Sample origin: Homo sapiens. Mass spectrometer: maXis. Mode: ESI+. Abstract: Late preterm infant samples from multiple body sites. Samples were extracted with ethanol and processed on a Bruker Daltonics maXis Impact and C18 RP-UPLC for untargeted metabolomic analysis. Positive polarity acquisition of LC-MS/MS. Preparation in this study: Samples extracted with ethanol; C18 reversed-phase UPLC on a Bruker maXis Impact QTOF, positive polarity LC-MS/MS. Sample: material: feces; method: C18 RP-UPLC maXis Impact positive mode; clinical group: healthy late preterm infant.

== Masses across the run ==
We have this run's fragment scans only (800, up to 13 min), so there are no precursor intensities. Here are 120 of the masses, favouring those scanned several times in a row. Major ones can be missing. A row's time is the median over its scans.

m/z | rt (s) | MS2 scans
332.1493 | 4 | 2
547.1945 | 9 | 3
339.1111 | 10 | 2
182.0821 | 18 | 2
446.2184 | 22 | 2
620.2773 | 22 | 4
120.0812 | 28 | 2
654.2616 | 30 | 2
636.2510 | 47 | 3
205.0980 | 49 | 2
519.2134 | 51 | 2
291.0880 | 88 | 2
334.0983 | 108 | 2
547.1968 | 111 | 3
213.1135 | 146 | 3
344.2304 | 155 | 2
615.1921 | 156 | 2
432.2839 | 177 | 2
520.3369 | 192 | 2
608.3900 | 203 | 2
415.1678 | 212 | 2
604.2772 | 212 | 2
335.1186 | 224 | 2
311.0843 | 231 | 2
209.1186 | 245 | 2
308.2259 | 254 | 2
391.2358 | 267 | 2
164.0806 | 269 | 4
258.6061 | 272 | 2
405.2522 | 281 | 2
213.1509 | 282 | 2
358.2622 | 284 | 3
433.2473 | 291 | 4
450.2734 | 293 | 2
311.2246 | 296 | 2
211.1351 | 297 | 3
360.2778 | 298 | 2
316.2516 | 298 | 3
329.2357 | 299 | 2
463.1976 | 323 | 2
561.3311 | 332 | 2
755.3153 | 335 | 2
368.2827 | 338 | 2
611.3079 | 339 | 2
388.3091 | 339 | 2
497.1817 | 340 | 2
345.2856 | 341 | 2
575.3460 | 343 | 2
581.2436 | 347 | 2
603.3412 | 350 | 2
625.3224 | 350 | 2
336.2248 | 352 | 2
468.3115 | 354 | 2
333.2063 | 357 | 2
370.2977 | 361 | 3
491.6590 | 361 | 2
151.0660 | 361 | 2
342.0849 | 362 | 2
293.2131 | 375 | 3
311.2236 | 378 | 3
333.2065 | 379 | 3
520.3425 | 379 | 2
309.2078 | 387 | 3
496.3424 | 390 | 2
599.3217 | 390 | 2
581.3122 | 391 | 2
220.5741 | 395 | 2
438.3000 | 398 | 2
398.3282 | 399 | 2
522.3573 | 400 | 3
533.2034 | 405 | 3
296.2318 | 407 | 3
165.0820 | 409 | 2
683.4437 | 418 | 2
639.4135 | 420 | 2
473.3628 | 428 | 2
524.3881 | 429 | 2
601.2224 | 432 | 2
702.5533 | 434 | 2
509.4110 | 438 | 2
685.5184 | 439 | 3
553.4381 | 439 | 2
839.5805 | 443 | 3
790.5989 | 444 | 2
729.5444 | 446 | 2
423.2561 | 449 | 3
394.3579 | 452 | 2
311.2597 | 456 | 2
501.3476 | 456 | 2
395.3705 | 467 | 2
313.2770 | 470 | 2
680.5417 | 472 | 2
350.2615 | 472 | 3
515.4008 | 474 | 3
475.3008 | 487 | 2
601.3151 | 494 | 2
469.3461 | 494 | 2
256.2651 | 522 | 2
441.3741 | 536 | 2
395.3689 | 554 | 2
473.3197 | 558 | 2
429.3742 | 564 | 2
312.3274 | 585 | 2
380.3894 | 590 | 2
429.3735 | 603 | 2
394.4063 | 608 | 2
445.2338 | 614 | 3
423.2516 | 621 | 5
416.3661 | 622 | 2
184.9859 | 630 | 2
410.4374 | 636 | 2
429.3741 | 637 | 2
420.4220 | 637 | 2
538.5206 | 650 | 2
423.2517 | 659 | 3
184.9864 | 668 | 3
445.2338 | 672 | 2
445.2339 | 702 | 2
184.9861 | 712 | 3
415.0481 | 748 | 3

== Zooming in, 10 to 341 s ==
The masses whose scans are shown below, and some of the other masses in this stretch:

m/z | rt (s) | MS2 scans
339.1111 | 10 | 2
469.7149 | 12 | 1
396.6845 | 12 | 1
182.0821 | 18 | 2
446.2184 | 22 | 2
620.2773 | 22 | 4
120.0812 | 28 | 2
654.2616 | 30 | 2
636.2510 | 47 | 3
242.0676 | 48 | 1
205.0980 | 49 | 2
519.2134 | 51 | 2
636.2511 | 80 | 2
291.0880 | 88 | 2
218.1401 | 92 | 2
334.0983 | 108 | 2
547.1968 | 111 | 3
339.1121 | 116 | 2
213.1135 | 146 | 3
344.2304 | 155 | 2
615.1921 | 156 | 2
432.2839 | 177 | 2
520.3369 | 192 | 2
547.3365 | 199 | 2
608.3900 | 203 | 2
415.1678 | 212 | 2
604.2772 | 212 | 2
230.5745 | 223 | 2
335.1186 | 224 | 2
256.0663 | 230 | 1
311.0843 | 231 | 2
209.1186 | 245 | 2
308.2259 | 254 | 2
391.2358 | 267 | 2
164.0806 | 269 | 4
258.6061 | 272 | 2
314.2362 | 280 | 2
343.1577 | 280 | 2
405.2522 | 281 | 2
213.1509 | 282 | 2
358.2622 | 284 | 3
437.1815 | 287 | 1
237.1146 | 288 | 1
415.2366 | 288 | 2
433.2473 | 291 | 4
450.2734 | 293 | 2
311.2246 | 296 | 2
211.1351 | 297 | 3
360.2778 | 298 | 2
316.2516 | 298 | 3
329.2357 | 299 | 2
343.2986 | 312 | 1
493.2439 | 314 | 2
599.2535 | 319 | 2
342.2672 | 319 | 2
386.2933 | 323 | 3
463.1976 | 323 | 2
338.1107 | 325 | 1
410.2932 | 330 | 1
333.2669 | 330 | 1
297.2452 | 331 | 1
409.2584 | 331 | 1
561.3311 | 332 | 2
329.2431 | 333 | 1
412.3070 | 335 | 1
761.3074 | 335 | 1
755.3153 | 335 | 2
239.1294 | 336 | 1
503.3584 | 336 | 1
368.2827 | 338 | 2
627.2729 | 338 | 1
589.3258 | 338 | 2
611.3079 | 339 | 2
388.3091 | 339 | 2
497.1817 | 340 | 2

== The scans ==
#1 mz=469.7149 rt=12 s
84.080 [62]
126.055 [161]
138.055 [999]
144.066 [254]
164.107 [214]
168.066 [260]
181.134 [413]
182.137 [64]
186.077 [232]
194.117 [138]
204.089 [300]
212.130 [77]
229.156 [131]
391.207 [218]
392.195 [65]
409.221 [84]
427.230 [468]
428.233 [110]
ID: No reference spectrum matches. No confident formula. Low-mass fragments fit 144.066 C6H10NO3+, 84.080 C5H10N+.

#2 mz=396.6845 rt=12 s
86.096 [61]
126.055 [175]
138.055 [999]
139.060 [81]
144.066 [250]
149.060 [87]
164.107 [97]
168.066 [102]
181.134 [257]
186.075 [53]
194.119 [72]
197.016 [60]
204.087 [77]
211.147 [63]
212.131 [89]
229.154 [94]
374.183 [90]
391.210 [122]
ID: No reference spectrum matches. No confident formula. Low-mass fragments fit 144.066 C6H10NO3+, 86.096 C5H12N+.

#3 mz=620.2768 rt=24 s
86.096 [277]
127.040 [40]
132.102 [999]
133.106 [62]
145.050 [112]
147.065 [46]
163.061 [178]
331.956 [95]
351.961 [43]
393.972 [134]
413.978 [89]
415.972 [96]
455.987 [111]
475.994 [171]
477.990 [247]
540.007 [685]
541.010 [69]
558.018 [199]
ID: Tentative composition C24H46NO17+. This ion alone may not settle the call. Estimated probability 0.52.

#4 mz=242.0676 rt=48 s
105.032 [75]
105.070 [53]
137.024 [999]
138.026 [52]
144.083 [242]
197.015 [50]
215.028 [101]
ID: Assigned product ions: 137.024 C7H5O3+, 105.070 C8H9+. Tentative composition C10H12NO6+. Estimated probability 0.85.

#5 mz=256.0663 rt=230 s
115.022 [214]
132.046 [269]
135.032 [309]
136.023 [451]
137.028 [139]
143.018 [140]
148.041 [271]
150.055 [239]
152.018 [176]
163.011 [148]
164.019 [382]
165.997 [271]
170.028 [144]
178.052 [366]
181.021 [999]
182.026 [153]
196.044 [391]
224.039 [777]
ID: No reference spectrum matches. Formula candidates: C11H14NO4S+ 0.55. Top candidate: [M+H]+ of C11H13NO4S. Assuming C11H14NO4S+: fragment formulas: 224.039 C10H10NO3S+, 196.044 C9H10NO2S+, 136.023 C7H6NS+. Mass differences fit CH4O to 224.039, C2H4O2 to 196.044.

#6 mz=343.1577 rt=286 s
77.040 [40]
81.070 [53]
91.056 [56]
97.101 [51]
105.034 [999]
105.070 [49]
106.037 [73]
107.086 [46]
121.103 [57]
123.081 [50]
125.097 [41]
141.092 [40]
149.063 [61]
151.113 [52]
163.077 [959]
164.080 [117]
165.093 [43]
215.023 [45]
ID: Fragments: 163.077 C10H11O2+, 121.103 C9H13+, 105.034 C7H5O+. [M+H]+ of C20H22O5; best candidate, uncertain: Di(propylene glycol) dibenzoate, CC(COCC(C)OC(=O)c1ccccc1)OC(=O)c1ccccc1. Estimated probability 0.56. Likely class: Benzene and substituted derivatives.
Candidates for C20H22O5 [M+H]+, with the chance of each: 56% Di(propylene glycol) dibenzoate, CC(COCC(C)OC(=O)c1ccccc1)OC(=O)c1ccccc1; 11% 2-(2-benzoyloxypropoxy)propyl benzoate, CC(COC(=O)c1ccccc1)OCC(C)OC(=O)c1ccccc1; 10% 3-(3-benzoyloxypropoxy)propyl benzoate, O=C(OCCCOCCCOC(=O)c1ccccc1)c1ccccc1; 9% 2-(1-benzoyloxypropan-2-yloxy)propyl benzoate, CC(COC(=O)c1ccccc1)OC(C)COC(=O)c1ccccc1; 14% not listed

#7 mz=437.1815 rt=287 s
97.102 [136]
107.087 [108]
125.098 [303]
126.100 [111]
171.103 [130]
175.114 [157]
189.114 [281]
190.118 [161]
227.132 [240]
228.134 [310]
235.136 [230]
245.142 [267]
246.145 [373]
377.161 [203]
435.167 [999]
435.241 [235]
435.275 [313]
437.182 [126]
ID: Tentative composition C20H30NaO9+. A better scan would help confirm this.

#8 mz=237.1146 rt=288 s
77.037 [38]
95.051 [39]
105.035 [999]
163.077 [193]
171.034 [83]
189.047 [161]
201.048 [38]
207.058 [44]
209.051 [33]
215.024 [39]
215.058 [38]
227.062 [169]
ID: C13H17O4+; most likely C13H16O4 as [M+H]+. No structure assigned. A better scan would help confirm this. Estimated probability 0.83.

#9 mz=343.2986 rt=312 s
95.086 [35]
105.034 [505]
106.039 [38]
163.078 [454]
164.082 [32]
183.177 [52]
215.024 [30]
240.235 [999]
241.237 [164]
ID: Assigned product ions: 240.235 C15H30NO+, 163.078 C10H11O2+, 105.034 C7H5O+. Composition C19H39N2O3+; not identified further. Estimated probability 1.00.

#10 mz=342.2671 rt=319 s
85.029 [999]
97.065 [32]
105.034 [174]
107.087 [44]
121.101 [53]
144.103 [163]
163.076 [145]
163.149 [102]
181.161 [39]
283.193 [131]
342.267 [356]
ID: Fragments: 163.076 C10H11O2+, 144.103 C7H14NO2+, 105.034 C7H5O+, 85.029 C4H5O2+. acylcarnitine; CAR 12:1; C19H35NO4; [M+H]+.

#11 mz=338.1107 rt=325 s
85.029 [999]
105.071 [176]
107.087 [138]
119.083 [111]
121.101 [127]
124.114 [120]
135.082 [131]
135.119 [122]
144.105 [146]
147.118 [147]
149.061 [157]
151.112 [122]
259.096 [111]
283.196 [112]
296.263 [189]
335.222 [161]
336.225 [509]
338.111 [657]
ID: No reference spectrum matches. No confident formula. Low-mass fragments fit 147.118 C11H15+, 107.087 C8H11+, 105.071 C8H9+, 85.029 C4H5O2+.

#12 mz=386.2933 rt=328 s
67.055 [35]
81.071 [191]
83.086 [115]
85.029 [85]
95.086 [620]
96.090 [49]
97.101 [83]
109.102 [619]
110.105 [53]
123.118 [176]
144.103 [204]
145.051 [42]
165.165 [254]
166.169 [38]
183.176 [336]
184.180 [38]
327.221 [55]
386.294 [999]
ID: Peaks explained: 183.176 C12H23O+, 165.165 C12H21+, 144.103 C7H14NO2+, 109.102 C8H13+, 95.086 C7H11+, 81.071 C6H9+. C21H40NO5+; most likely C21H39NO5 as [M+H]+. No structure assigned. Estimated probability 0.85.

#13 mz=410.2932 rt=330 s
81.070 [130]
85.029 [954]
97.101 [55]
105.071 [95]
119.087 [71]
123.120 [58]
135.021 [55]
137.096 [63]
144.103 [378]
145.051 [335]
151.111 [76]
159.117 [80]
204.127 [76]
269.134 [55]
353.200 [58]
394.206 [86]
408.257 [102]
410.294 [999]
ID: Assigned product ions: 144.103 C7H14NO2+, 85.029 C4H5O2+. [M+H]+ of CAR 16:3;O, C23H39NO5 (rule-based lipid annotation).

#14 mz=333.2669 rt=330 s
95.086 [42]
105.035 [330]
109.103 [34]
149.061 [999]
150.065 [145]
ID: Composition C18H37O5+; not identified further. A better scan would help confirm this.

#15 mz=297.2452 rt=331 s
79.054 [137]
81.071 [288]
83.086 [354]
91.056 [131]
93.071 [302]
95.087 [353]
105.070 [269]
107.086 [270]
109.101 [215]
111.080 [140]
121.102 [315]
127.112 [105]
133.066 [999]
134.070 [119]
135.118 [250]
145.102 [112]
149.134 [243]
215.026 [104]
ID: Peaks explained: 133.066 C9H9O+, 83.086 C6H11+. Tentative composition C18H33O3+. Estimated probability 0.75.

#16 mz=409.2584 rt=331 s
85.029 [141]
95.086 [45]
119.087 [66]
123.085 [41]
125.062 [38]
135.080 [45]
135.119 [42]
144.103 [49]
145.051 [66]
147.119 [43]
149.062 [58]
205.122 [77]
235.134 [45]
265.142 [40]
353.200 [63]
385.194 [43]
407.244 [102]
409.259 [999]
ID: Tentative composition C23H37O6+. A better scan would help confirm this. Estimated probability 0.67.

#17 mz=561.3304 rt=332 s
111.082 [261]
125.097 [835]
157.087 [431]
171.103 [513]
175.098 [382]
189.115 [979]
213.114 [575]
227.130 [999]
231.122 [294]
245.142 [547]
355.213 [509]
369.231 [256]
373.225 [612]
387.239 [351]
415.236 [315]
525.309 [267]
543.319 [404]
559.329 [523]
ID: Assigned ions: 227.130 C12H19O4+, 189.115 C9H17O4+. Tentative composition C28H49O11+.

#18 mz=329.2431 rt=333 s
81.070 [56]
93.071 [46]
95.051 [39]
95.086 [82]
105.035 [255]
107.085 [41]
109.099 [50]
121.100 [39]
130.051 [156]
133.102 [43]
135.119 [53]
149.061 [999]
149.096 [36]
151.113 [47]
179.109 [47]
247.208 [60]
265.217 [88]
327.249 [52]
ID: [M+H]+ of C17H32N2O4; probably 5-amino-2-(dodecanoylamino)-5-oxopentanoic acid, CCCCCCCCCCCC(=O)NC(CCC(N)=O)C(=O)O or a near isomer. A better scan would help confirm this. Estimated probability 0.87.
Candidates for C17H32N2O4 [M+H]+, with the chance of each: 43% 5-amino-2-(dodecanoylamino)-5-oxopentanoic acid, CCCCCCCCCCCC(=O)NC(CCC(N)=O)C(=O)O; 57% not listed

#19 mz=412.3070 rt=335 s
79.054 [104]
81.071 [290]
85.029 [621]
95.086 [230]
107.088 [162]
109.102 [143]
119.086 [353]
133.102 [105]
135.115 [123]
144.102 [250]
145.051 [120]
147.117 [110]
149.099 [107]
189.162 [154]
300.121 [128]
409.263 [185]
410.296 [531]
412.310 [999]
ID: Peaks explained: 144.102 C7H14NO2+, 119.086 C9H11+, 109.102 C8H13+, 95.086 C7H11+, 85.029 C4H5O2+, 81.071 C6H9+. Fragments are those of a acylcarnitine. Mass fits CAR 16:2;O, C23H41NO5, as [M+H]+. The places of the oxygens and of any double bond are not determined.

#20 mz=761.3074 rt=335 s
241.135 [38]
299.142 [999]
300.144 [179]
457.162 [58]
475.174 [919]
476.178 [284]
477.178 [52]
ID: Tentative composition C39H45N4O12+. Estimated probability 0.69.

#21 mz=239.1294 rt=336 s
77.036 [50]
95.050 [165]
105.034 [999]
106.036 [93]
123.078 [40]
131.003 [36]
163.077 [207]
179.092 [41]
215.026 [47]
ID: Assigned product ions: 163.077 C10H11O2+, 105.034 C7H5O+, 95.050 C6H7O+. C13H19O4+; most likely C13H18O4 as [M+H]+. No structure assigned. Estimated probability 0.99. Likely class: Benzene and substituted derivatives.
Candidates for C13H18O4 [M+H]+, with the chance of each: 12% 1-(2-hydroxypropoxy)propan-2-yl benzoate, CC(O)COCC(C)OC(=O)c1ccccc1; 9% 3-(3-hydroxypropoxy)propyl benzoate, O=C(OCCCOCCCO)c1ccccc1; 8% 2-(2-hydroxypropoxy)propyl benzoate, CC(O)COC(C)COC(=O)c1ccccc1; 5% 1-(1-hydroxypropan-2-yloxy)propan-2-yl benzoate, CC(CO)OCC(C)OC(=O)c1ccccc1; 4% 2-(1-hydroxypropan-2-yloxy)propyl benzoate, CC(CO)OC(C)COC(=O)c1ccccc1; 62% not listed

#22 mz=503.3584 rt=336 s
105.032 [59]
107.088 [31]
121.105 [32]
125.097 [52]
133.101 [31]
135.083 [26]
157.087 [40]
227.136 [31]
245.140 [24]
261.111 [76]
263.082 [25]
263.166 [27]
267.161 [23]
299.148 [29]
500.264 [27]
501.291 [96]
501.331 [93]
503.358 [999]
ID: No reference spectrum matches. No confident formula. Low-mass fragments fit 107.088 C8H11+.

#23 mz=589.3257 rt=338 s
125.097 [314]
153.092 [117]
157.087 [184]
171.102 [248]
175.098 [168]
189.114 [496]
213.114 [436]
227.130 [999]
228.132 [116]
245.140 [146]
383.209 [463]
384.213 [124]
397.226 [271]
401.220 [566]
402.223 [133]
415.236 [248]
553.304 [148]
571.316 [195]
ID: Assigned product ions: 401.220 C20H33O8+, 383.209 C20H31O7+, 227.130 C12H19O4+, 213.114 C11H17O4+, 189.114 C9H17O4+, 125.097 C8H13O+. Tentative composition C29H49O12+.

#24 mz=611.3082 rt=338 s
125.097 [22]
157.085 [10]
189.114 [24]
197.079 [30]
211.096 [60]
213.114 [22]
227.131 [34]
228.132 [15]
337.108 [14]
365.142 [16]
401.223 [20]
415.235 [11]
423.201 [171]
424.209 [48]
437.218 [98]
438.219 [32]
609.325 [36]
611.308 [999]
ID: Assigned ions: 227.131 C12H19O4+, 213.114 C11H17O4+, 197.079 C8H14NaO4+, 189.114 C9H17O4+. Tentative composition C29H48NaO12+.

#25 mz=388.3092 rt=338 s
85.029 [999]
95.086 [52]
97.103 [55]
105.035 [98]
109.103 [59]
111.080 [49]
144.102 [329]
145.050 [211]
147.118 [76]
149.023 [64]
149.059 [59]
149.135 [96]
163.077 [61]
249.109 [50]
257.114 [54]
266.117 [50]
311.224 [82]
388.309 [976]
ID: Fragments: 311.224 C18H31O4+, 149.135 C11H17+, 145.050 C6H9O4+, 144.102 C7H14NO2+, 105.035 C7H5O+, 85.029 C4H5O2+. Fragments are those of a acylcarnitine. Mass fits CAR 14:0;O, C21H41NO5, as [M+H]+. Only the carbons, unsaturation and extra oxygens of the chain are known.

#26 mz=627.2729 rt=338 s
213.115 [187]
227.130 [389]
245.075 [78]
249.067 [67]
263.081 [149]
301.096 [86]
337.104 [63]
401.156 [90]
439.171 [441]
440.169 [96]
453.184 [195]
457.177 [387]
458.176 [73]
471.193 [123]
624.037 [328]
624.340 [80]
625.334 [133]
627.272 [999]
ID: Tentative composition C36H39N2O8+. This ion alone may not settle the call. Estimated probability 0.67.

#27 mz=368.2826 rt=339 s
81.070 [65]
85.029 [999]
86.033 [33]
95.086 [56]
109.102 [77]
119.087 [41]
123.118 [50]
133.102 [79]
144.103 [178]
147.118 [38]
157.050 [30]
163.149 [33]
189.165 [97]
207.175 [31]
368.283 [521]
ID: Fragment formulas: 189.165 C14H21+, 144.103 C7H14NO2+, 133.102 C10H13+, 109.102 C8H13+, 85.029 C4H5O2+, 81.070 C6H9+. [M+H]+ of CAR 14:2, C21H37NO4 (rule-based lipid annotation). Double-bond position and branching are not determined.

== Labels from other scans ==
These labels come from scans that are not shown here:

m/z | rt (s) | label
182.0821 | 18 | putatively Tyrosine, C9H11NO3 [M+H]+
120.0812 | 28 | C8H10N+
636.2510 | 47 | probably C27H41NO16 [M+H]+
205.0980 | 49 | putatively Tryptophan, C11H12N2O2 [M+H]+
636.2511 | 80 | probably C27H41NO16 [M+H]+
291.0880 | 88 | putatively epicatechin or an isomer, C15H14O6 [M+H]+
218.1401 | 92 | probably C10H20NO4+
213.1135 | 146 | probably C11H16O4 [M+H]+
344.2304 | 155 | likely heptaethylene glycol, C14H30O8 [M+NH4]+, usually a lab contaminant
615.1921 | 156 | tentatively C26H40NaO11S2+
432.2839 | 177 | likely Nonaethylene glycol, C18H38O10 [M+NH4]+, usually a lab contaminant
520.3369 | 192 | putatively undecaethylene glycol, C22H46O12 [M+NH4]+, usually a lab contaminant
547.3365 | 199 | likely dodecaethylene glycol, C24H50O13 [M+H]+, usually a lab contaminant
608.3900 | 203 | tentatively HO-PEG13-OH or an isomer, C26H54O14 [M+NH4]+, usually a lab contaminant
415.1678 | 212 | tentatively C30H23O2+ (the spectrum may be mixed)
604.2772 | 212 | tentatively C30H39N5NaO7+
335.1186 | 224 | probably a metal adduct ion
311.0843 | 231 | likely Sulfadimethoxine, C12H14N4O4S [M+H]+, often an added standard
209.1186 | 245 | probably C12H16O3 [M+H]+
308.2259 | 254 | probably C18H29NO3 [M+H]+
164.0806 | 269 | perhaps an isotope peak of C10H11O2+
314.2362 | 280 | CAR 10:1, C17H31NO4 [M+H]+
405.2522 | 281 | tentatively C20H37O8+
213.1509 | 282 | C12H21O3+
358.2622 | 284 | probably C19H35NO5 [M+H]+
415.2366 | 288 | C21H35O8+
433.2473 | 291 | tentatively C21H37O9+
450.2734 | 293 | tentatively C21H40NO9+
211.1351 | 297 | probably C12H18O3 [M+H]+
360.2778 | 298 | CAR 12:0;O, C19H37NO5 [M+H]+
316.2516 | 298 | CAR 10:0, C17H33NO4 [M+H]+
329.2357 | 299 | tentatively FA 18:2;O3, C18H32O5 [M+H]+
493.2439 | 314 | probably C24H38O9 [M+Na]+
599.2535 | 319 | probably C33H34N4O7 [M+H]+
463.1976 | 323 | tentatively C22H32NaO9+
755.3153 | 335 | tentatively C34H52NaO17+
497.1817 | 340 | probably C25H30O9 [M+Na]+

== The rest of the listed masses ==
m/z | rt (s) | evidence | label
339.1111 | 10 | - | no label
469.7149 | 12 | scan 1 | no label
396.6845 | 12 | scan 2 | no label
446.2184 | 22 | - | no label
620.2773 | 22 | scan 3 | tentatively C24H46NO17+
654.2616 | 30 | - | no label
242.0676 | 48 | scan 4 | tentatively C10H12NO6+
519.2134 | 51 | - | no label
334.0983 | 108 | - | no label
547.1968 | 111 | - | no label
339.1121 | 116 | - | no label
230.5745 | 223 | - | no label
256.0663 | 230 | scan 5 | no label
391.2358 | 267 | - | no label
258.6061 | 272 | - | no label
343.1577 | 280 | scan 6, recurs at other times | tentatively Di(propylene glycol) dibenzoate, C20H22O5 [M+H]+, usually a lab contaminant (perhaps background, or a peak's tail)
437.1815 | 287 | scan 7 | tentatively C20H30NaO9+
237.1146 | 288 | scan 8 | probably C13H16O4 [M+H]+
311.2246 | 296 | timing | probably [M+H-H2O]+ of the molecule that gives 329.2357 (tentatively FA 18:2;O3)
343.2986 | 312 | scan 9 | C19H39N2O3+
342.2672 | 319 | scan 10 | CAR 12:1, C19H35NO4 [M+H]+
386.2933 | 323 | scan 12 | probably C21H39NO5 [M+H]+
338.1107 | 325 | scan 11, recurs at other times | no label (perhaps background, or a peak's tail)
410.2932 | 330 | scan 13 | CAR 16:3;O, C23H39NO5 [M+H]+
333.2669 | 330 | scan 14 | probably C18H37O5+
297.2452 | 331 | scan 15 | tentatively C18H33O3+
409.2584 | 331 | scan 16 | tentatively C23H37O6+
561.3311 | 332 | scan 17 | tentatively C28H49O11+
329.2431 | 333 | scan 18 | likely 5-amino-2-(dodecanoylamino)-5-oxopentanoic acid or an isomer, C17H32N2O4 [M+H]+
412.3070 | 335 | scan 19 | CAR 16:2;O, C23H41NO5 [M+H]+
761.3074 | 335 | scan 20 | tentatively C39H45N4O12+
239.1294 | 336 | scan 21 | probably C13H18O4 [M+H]+
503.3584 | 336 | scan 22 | no label
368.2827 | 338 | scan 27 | CAR 14:2, C21H37NO4 [M+H]+
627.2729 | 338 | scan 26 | tentatively C36H39N2O8+
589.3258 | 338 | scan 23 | tentatively C29H49O12+
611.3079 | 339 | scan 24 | tentatively C29H48NaO12+
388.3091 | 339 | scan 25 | CAR 14:0;O, C21H41NO5 [M+H]+

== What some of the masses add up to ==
- At 299 s, 2 masses probably come from one molecule, tentatively FA 18:2;O3 (C18H32O5): 329.2357 [M+H]+ and 311.2246 [M+H-H2O]+.